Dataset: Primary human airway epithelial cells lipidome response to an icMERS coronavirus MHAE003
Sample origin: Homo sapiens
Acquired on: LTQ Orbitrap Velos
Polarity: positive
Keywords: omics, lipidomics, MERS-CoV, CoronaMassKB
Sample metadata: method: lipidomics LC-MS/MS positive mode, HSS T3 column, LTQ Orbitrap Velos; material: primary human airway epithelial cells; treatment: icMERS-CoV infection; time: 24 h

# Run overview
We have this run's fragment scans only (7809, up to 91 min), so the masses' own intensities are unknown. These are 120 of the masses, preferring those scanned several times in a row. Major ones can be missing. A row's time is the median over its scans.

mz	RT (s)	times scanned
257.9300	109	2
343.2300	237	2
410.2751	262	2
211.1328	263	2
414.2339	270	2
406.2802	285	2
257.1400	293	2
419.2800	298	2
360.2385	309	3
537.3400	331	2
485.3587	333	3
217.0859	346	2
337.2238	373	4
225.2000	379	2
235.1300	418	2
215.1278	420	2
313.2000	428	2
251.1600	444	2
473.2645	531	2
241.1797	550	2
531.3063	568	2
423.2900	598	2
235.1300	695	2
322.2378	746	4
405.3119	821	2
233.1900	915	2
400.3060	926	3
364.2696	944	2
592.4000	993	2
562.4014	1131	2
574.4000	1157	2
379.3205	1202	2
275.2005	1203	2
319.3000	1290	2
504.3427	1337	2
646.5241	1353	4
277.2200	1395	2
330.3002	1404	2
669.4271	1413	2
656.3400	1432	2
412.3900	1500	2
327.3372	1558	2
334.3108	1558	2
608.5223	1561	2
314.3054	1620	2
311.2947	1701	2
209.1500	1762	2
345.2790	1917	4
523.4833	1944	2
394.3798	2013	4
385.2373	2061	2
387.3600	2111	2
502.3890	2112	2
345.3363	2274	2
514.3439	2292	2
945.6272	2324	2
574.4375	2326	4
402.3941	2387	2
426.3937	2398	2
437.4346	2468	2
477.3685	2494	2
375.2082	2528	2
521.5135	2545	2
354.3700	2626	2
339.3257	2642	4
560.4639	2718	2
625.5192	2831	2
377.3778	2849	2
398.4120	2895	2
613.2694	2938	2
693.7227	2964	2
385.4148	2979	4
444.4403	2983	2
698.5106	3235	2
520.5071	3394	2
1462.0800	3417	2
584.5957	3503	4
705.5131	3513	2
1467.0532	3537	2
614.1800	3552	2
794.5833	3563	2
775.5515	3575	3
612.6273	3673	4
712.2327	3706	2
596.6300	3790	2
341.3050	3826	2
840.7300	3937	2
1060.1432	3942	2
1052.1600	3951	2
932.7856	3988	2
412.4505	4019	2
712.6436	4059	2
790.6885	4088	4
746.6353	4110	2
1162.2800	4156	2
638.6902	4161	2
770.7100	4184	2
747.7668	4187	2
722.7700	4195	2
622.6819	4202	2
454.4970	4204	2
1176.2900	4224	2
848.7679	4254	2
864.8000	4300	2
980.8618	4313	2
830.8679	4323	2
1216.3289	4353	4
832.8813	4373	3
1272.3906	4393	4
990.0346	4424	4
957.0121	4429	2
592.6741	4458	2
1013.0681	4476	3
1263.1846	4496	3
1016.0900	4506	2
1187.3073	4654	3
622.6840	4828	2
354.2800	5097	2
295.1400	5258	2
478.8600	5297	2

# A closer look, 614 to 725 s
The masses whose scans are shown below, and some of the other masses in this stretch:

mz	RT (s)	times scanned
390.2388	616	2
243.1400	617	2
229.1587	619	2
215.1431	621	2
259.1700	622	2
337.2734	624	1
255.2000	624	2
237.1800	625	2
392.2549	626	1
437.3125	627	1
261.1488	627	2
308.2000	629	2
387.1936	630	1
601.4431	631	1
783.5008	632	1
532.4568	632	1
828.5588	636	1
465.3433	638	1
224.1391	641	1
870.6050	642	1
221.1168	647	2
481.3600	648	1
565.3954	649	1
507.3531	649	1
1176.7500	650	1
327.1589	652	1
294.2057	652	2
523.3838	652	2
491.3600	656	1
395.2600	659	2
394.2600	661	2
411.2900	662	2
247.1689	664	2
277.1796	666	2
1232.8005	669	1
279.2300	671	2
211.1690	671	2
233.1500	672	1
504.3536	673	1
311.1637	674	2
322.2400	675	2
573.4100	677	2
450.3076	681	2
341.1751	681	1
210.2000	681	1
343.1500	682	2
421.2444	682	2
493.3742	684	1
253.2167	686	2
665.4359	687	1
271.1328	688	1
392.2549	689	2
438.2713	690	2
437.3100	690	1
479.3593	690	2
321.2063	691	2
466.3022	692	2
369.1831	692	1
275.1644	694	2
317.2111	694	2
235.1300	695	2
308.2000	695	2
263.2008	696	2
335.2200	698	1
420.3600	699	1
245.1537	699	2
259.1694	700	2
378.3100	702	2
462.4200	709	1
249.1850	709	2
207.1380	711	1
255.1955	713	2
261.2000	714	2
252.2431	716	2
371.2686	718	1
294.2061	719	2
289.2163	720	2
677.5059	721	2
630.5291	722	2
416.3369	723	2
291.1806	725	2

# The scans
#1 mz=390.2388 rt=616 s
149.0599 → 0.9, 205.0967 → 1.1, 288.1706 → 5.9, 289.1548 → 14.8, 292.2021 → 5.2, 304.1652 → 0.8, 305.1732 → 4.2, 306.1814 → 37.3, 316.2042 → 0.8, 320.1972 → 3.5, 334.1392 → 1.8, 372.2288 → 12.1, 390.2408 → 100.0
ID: Ion C21H32N3O4+, likely [M+H]+ of C21H31N3O4; structure open. (p = 0.93).
Peaks: m/z 288.1706 C16H22N3O2+; m/z 289.1548 C16H21N2O3+; m/z 292.2021 C16H26N3O2+ loss of C5H6O2; m/z 306.1814 C16H24N3O3+ loss of C5H8O; m/z 320.1972 C17H26N3O3+ loss of C4H6O; m/z 372.2288 C21H30N3O3+ loss of H2O; m/z 390.2408 precursor

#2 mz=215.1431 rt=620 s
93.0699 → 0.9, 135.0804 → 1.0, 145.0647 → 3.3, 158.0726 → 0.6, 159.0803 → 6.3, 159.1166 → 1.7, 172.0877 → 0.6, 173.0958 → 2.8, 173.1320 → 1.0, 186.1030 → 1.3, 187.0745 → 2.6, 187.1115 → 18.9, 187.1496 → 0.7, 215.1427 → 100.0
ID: Ion formula C15H19O+; adduct and structure open. (p = 1.00).
Peaks: m/z 93.0699 C7H9+; m/z 135.0804 C9H11O+ loss of C6H8; m/z 145.0647 C10H9O+ loss of C5H10; m/z 159.0803 C11H11O+ loss of C4H8; m/z 159.1166 C12H15+ loss of C3H4O; m/z 173.0958 C12H13O+ loss of C3H6; m/z 173.1320 C13H17+ loss of C2H2O; m/z 187.1115 C13H15O+ loss of C2H4; m/z 215.1427 precursor

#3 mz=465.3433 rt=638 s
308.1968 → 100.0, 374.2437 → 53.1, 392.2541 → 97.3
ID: Candidate ion formulas, none certain: C25H45N4O4+ 0.24.

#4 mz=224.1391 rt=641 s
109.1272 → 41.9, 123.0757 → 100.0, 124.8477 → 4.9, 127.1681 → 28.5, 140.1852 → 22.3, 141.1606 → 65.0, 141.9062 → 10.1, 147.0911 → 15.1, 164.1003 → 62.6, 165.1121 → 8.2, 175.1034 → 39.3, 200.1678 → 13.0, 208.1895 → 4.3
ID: Ion formula C11H18N3O2+; adduct and structure open. This scan alone may not settle the call.

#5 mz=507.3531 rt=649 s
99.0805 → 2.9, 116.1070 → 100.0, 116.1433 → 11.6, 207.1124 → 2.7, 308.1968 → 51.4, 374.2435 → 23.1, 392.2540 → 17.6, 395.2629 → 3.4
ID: Small ions: 116.1433 C7H18N+. Candidate ion formulas, none certain: C27H47N4O5+ 0.12.

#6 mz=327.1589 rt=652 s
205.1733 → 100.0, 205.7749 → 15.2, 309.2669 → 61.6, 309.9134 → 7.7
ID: Ion formula C20H23O4+; adduct and structure open. This scan alone may not settle the call. Some main peaks are unassigned, so the spectrum may be mixed.

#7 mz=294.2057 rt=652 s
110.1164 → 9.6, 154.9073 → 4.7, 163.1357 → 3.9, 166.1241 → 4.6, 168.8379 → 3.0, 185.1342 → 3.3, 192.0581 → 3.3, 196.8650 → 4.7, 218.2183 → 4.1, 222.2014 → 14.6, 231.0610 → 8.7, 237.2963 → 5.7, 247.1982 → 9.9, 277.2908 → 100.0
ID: Tentative composition C17H28NO3+. Some main peaks are unassigned, so the spectrum may be mixed.

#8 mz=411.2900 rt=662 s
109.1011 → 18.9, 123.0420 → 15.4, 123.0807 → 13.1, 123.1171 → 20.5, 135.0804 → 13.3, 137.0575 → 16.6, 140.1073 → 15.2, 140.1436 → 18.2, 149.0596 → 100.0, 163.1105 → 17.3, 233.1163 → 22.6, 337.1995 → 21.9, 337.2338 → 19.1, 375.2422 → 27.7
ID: Small ions: 140.1436 C9H18N+, 140.1073 C8H14NO+, 123.1171 C9H15+, 123.0807 C8H11O+, 109.1011 C8H13+.

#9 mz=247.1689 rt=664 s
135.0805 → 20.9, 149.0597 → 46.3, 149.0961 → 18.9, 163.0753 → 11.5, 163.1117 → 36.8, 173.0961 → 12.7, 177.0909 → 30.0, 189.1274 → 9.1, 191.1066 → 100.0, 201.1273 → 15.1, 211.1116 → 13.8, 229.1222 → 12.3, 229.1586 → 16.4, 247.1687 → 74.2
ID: Ion C16H23O2+, likely [M+H]+ of C16H22O2; structure open. (p = 0.75).
Peaks: m/z 135.0805 C9H11O+; m/z 149.0597 C9H9O2+ loss of C7H14; m/z 149.0961 C10H13O+ loss of C6H10O; m/z 163.0753 C10H11O2+ loss of C6H12; m/z 163.1117 C11H15O+ loss of C5H8O; m/z 173.0961 C12H13O+ loss of C4H10O; m/z 177.0909 C11H13O2+ loss of C5H10; m/z 189.1274 C13H17O+ loss of C3H6O; m/z 191.1066 C12H15O2+ loss of C4H8; m/z 201.1273 C14H17O+ loss of C2H6O; m/z 229.1586 C16H21O+ loss of H2O; m/z 247.1687 precursor

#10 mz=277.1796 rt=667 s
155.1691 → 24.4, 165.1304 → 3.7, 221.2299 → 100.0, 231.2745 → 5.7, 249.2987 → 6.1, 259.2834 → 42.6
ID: Ion formula C17H25O3+; adduct and structure open. This scan alone may not settle the call. Some main peaks are unassigned, so the spectrum may be mixed.

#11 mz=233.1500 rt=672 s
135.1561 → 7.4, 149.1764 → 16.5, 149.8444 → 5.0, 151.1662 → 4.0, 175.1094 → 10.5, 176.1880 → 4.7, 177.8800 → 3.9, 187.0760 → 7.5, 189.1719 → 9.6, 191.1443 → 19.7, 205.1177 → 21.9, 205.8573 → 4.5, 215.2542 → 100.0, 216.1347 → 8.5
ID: Ion formula C13H22NaO2+; adduct and structure open. Another ion of the same compound would help confirm this. Some main peaks are unassigned, so the spectrum may be mixed.

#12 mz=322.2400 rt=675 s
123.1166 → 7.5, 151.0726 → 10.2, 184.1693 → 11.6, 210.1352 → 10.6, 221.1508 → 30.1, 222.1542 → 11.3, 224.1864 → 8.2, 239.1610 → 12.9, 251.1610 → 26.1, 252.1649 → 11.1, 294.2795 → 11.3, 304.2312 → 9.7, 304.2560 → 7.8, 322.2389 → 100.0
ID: Precursor loses H2O to 304.2312.

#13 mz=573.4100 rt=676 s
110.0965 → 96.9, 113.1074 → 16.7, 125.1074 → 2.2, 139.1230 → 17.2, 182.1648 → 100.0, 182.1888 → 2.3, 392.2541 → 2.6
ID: Small ions: 139.1230 C8H15N2+, 113.1074 C6H13N2+, 110.0965 C7H12N+.

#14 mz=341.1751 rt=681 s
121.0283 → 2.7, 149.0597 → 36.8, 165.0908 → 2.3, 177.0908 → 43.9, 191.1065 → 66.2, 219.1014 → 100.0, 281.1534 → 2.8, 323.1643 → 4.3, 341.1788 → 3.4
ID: Tentative composition C21H25O4+. This scan alone may not settle the call. (p = 0.87).
Peaks: m/z 149.0597 C9H9O2+; m/z 177.0908 C11H13O2+; m/z 191.1065 C12H15O2+; m/z 219.1014 C13H15O3+; m/z 323.1643 C21H23O3+ loss of H2O; m/z 341.1788 precursor

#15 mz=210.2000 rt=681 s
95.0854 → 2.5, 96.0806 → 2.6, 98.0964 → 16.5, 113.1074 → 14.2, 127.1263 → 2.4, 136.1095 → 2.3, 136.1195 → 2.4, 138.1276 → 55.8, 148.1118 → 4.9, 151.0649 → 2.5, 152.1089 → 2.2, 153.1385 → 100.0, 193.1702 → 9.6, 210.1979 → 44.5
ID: No annotation.

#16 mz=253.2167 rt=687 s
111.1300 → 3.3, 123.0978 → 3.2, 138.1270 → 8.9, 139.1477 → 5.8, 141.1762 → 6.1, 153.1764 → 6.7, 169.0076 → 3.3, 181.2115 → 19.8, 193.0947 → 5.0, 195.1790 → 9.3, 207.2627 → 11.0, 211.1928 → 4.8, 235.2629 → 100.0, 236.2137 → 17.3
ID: Small ions: 139.1477 C10H19+.

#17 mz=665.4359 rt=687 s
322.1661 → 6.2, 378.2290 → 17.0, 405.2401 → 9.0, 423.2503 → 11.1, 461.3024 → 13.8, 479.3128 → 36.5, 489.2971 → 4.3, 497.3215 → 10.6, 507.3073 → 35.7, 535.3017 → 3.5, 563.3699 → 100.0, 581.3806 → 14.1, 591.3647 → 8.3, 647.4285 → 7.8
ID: Candidate ion formulas, none certain: C36H61N2O9+ 0.30.

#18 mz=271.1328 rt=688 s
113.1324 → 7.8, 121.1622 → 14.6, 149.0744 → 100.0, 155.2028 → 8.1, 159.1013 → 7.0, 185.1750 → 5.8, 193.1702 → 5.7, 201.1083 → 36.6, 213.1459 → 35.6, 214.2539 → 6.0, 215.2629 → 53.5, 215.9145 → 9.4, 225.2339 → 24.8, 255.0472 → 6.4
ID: Ion formula C17H19O3+; adduct and structure open. This scan alone may not settle the call.

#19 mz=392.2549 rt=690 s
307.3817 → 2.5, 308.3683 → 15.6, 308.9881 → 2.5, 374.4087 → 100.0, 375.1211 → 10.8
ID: Ion formula C21H34N3O4+; adduct and structure open. This scan alone may not settle the call. Some main peaks are unassigned, so the spectrum may be mixed.

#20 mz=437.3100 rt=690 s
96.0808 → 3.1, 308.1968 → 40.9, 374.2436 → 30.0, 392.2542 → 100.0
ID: Tentative composition C23H41N4O4+. (p = 0.54).
Peaks: m/z 308.1968 C16H26N3O3+; m/z 374.2436 C21H32N3O3+; m/z 392.2542 C21H34N3O4+ loss of C2H7N

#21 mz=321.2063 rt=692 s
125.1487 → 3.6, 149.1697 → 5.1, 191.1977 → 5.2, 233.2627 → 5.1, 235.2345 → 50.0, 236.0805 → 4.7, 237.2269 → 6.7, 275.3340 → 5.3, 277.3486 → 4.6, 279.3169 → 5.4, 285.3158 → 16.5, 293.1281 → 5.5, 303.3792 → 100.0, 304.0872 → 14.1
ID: Tentative composition C19H29O4+. This scan alone may not settle the call. Some main peaks are unassigned, so the spectrum may be mixed.

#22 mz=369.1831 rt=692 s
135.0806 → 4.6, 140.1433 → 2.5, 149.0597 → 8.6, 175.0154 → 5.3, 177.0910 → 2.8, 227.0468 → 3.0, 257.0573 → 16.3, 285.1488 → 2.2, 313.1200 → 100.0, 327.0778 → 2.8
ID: Tentative composition C21H25N2O4+. (p = 0.73).
Peaks: m/z 135.0806 C9H11O+; m/z 149.0597 C9H9O2+; m/z 257.0573 C13H9N2O4+; m/z 313.1200 C17H17N2O4+ loss of C4H8

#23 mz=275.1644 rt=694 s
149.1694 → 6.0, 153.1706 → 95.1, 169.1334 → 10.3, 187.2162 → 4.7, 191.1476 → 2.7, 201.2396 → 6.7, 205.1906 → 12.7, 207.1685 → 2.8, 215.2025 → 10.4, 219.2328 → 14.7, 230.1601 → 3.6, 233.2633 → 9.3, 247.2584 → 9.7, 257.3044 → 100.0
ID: Ion formula C17H23O3+; adduct and structure open. This scan alone may not settle the call. Some main peaks are unassigned, so the spectrum may be mixed.

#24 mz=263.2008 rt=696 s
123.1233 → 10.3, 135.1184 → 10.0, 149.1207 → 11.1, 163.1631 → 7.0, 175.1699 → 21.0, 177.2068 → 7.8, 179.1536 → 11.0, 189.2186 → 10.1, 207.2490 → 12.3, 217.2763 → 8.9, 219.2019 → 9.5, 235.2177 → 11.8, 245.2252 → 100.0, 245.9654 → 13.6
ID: Tentative composition C17H27O2+. This scan alone may not settle the call. Some main peaks are unassigned, so the spectrum may be mixed.

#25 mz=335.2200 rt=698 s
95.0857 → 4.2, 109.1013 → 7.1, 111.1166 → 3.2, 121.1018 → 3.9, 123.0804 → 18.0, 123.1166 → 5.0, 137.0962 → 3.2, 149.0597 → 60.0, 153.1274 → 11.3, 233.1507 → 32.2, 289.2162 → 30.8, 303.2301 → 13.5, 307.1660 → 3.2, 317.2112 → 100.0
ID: Ion C20H31O4+, likely [M+H]+ of C20H30O4; structure open. (p = 0.72).
Peaks: m/z 95.0857 C7H11+; m/z 109.1013 C8H13+; m/z 123.0804 C8H11O+; m/z 123.1166 C9H15+; m/z 149.0597 C9H9O2+; m/z 153.1274 C10H17O+; m/z 289.2162 C19H29O2+ loss of CH2O2; m/z 317.2112 C20H29O3+ loss of H2O

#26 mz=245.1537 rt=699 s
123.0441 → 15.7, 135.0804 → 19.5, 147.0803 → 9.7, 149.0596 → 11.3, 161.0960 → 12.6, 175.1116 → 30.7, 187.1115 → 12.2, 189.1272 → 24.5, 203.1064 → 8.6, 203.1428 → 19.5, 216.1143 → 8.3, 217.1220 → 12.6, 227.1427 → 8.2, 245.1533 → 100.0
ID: Ion formula C16H21O2+; adduct and structure open. (p = 0.93).
Peaks: m/z 123.0441 C7H7O2+; m/z 135.0804 C9H11O+; m/z 147.0803 C10H11O+ loss of C6H10O; m/z 149.0596 C9H9O2+ loss of C7H12; m/z 161.0960 C11H13O+ loss of C5H8O; m/z 175.1116 C12H15O+ loss of C4H6O; m/z 187.1115 C13H15O+ loss of C3H6O; m/z 189.1272 C13H17O+ loss of C3H4O; m/z 203.1064 C13H15O2+ loss of C3H6; m/z 203.1428 C14H19O+ loss of C2H2O; m/z 216.1143 C14H16O2+•; m/z 217.1220 C14H17O2+ loss of C2H4; m/z 227.1427 C16H19O+ loss of H2O; m/z 245.1533 precursor

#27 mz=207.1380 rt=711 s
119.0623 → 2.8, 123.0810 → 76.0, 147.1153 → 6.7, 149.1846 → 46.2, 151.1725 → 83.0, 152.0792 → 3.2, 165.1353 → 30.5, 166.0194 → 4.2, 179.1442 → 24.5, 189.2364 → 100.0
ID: Tentative composition C13H19O2+. Some main peaks are unassigned, so the spectrum may be mixed.

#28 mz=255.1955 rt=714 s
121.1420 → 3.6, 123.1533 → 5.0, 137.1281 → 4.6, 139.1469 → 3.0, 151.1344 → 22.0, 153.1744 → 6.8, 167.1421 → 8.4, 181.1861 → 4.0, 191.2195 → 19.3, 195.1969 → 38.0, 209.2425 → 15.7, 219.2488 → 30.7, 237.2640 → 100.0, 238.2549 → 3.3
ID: Ion formula C15H27O3+; adduct and structure open. This scan alone may not settle the call. Some main peaks are unassigned, so the spectrum may be mixed.

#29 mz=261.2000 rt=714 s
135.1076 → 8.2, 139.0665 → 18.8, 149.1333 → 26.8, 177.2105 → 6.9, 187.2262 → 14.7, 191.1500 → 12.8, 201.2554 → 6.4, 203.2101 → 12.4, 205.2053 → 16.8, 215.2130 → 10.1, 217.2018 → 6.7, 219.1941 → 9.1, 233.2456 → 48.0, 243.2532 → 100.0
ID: Unassigned.

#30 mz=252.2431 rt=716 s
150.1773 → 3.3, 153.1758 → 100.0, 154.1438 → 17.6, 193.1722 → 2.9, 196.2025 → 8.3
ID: Ion formula C15H30N3+; adduct and structure open. This scan alone may not settle the call. Some main peaks are unassigned, so the spectrum may be mixed.

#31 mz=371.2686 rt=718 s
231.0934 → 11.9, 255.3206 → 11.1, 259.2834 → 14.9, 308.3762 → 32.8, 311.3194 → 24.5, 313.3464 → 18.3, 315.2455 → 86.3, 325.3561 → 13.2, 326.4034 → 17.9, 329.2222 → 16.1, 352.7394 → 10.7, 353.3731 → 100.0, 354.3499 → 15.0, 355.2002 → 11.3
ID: Tentative composition C23H35N2O2+.

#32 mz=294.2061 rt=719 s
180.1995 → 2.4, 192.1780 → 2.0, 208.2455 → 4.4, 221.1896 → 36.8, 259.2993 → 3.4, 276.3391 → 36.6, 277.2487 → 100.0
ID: Tentative composition C17H28NO3+. Some main peaks are unassigned, so the spectrum may be mixed.

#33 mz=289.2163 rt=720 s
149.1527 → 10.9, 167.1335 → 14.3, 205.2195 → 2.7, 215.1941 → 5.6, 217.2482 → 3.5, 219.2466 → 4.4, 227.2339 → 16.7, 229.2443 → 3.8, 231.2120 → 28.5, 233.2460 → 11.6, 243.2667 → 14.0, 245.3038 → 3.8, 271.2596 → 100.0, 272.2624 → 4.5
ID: Ion formula C19H29O2+; adduct and structure open. This scan alone may not settle the call. Some main peaks are unassigned, so the spectrum may be mixed.

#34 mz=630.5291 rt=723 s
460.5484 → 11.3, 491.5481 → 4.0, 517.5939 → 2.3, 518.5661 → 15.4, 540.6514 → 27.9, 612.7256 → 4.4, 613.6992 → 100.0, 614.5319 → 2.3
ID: Likely inorganic or metal-containing ion. This scan alone may not settle the call. (p = 0.78)

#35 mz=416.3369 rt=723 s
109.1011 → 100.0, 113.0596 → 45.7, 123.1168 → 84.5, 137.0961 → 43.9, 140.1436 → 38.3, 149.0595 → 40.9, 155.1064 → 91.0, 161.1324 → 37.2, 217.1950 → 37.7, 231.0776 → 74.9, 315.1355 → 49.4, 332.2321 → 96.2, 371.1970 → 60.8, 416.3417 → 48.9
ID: Tentative composition C23H46NO5+. This spectrum alone may not be enough to confirm it. (p = 0.56).
Peaks: m/z 109.1011 C8H13+; m/z 113.0596 C6H9O2+; m/z 123.1168 C9H15+; m/z 137.0961 C9H13O+; m/z 149.0595 C9H9O2+; m/z 155.1064 C9H15O2+; m/z 161.1324 C12H17+; m/z 217.1950 C16H25+; m/z 416.3417 precursor

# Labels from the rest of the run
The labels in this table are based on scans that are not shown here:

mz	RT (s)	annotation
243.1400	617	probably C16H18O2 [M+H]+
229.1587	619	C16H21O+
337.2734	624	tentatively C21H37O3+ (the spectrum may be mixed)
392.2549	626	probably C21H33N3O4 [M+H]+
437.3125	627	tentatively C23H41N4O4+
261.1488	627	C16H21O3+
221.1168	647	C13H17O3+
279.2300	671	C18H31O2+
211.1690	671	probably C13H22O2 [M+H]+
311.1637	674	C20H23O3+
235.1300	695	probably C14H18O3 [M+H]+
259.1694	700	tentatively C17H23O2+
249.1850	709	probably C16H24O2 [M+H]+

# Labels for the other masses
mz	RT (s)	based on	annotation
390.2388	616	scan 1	probably C21H31N3O4 [M+H]+
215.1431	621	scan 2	C15H19O+
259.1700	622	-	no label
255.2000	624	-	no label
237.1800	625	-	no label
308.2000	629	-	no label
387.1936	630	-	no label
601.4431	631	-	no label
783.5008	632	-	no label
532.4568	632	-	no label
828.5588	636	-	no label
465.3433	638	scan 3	no label
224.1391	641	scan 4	probably C11H18N3O2+
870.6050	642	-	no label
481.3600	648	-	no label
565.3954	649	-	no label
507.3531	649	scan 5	no label
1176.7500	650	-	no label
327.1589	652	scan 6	probably C20H23O4+ (the spectrum may be mixed)
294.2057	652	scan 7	tentatively C17H28NO3+ (the spectrum may be mixed)
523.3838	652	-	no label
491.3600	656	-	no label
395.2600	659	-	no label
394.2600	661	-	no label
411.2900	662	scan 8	no label
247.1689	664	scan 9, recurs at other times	probably C16H22O2 [M+H]+ (perhaps background, or a peak's tail)
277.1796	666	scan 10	probably C17H25O3+ (the spectrum may be mixed)
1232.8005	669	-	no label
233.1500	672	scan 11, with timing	probably [M+Na]+ of the molecule that gives 211.1690 (C13H22O2)
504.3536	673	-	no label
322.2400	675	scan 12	no label
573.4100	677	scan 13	no label
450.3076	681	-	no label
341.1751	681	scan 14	tentatively C21H25O4+
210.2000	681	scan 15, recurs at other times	no label (perhaps background, or a peak's tail)
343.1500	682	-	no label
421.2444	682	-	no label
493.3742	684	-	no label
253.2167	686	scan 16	no label
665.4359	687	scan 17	no label
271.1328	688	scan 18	probably C17H19O3+
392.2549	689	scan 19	probably C21H34N3O4+ (the spectrum may be mixed)
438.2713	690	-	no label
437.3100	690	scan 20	tentatively C23H41N4O4+
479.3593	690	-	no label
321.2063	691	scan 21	tentatively C19H29O4+ (the spectrum may be mixed)
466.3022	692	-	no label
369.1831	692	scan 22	tentatively C21H25N2O4+
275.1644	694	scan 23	probably C17H23O3+ (the spectrum may be mixed)
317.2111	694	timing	probably [M+H-H2O]+ of the molecule that gives 335.2200 (C20H30O4)
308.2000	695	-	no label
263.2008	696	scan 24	tentatively C17H27O2+ (the spectrum may be mixed)
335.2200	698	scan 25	probably C20H30O4 [M+H]+
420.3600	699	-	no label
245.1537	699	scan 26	C16H21O2+
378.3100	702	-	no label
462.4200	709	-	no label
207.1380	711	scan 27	tentatively C13H19O2+ (the spectrum may be mixed)
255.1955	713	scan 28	probably C15H27O3+ (the spectrum may be mixed)
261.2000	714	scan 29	no label
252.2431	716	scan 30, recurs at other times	probably C15H30N3+ (the spectrum may be mixed) (perhaps background, or a peak's tail)
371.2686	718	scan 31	tentatively C23H35N2O2+
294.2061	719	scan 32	tentatively C17H28NO3+ (the spectrum may be mixed)
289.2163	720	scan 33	probably C19H29O2+ (the spectrum may be mixed)
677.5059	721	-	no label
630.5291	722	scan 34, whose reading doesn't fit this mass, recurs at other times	no label (perhaps background, or a peak's tail)
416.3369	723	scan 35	tentatively C23H46NO5+
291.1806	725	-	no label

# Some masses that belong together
- At 671 s, 2 masses probably come from one molecule, C13H22O2: 211.1690 [M+H]+ and 233.1500 [M+Na]+.
- At 698 s, 2 masses probably come from one molecule, C20H30O4: 335.2200 [M+H]+ and 317.2111 [M+H-H2O]+.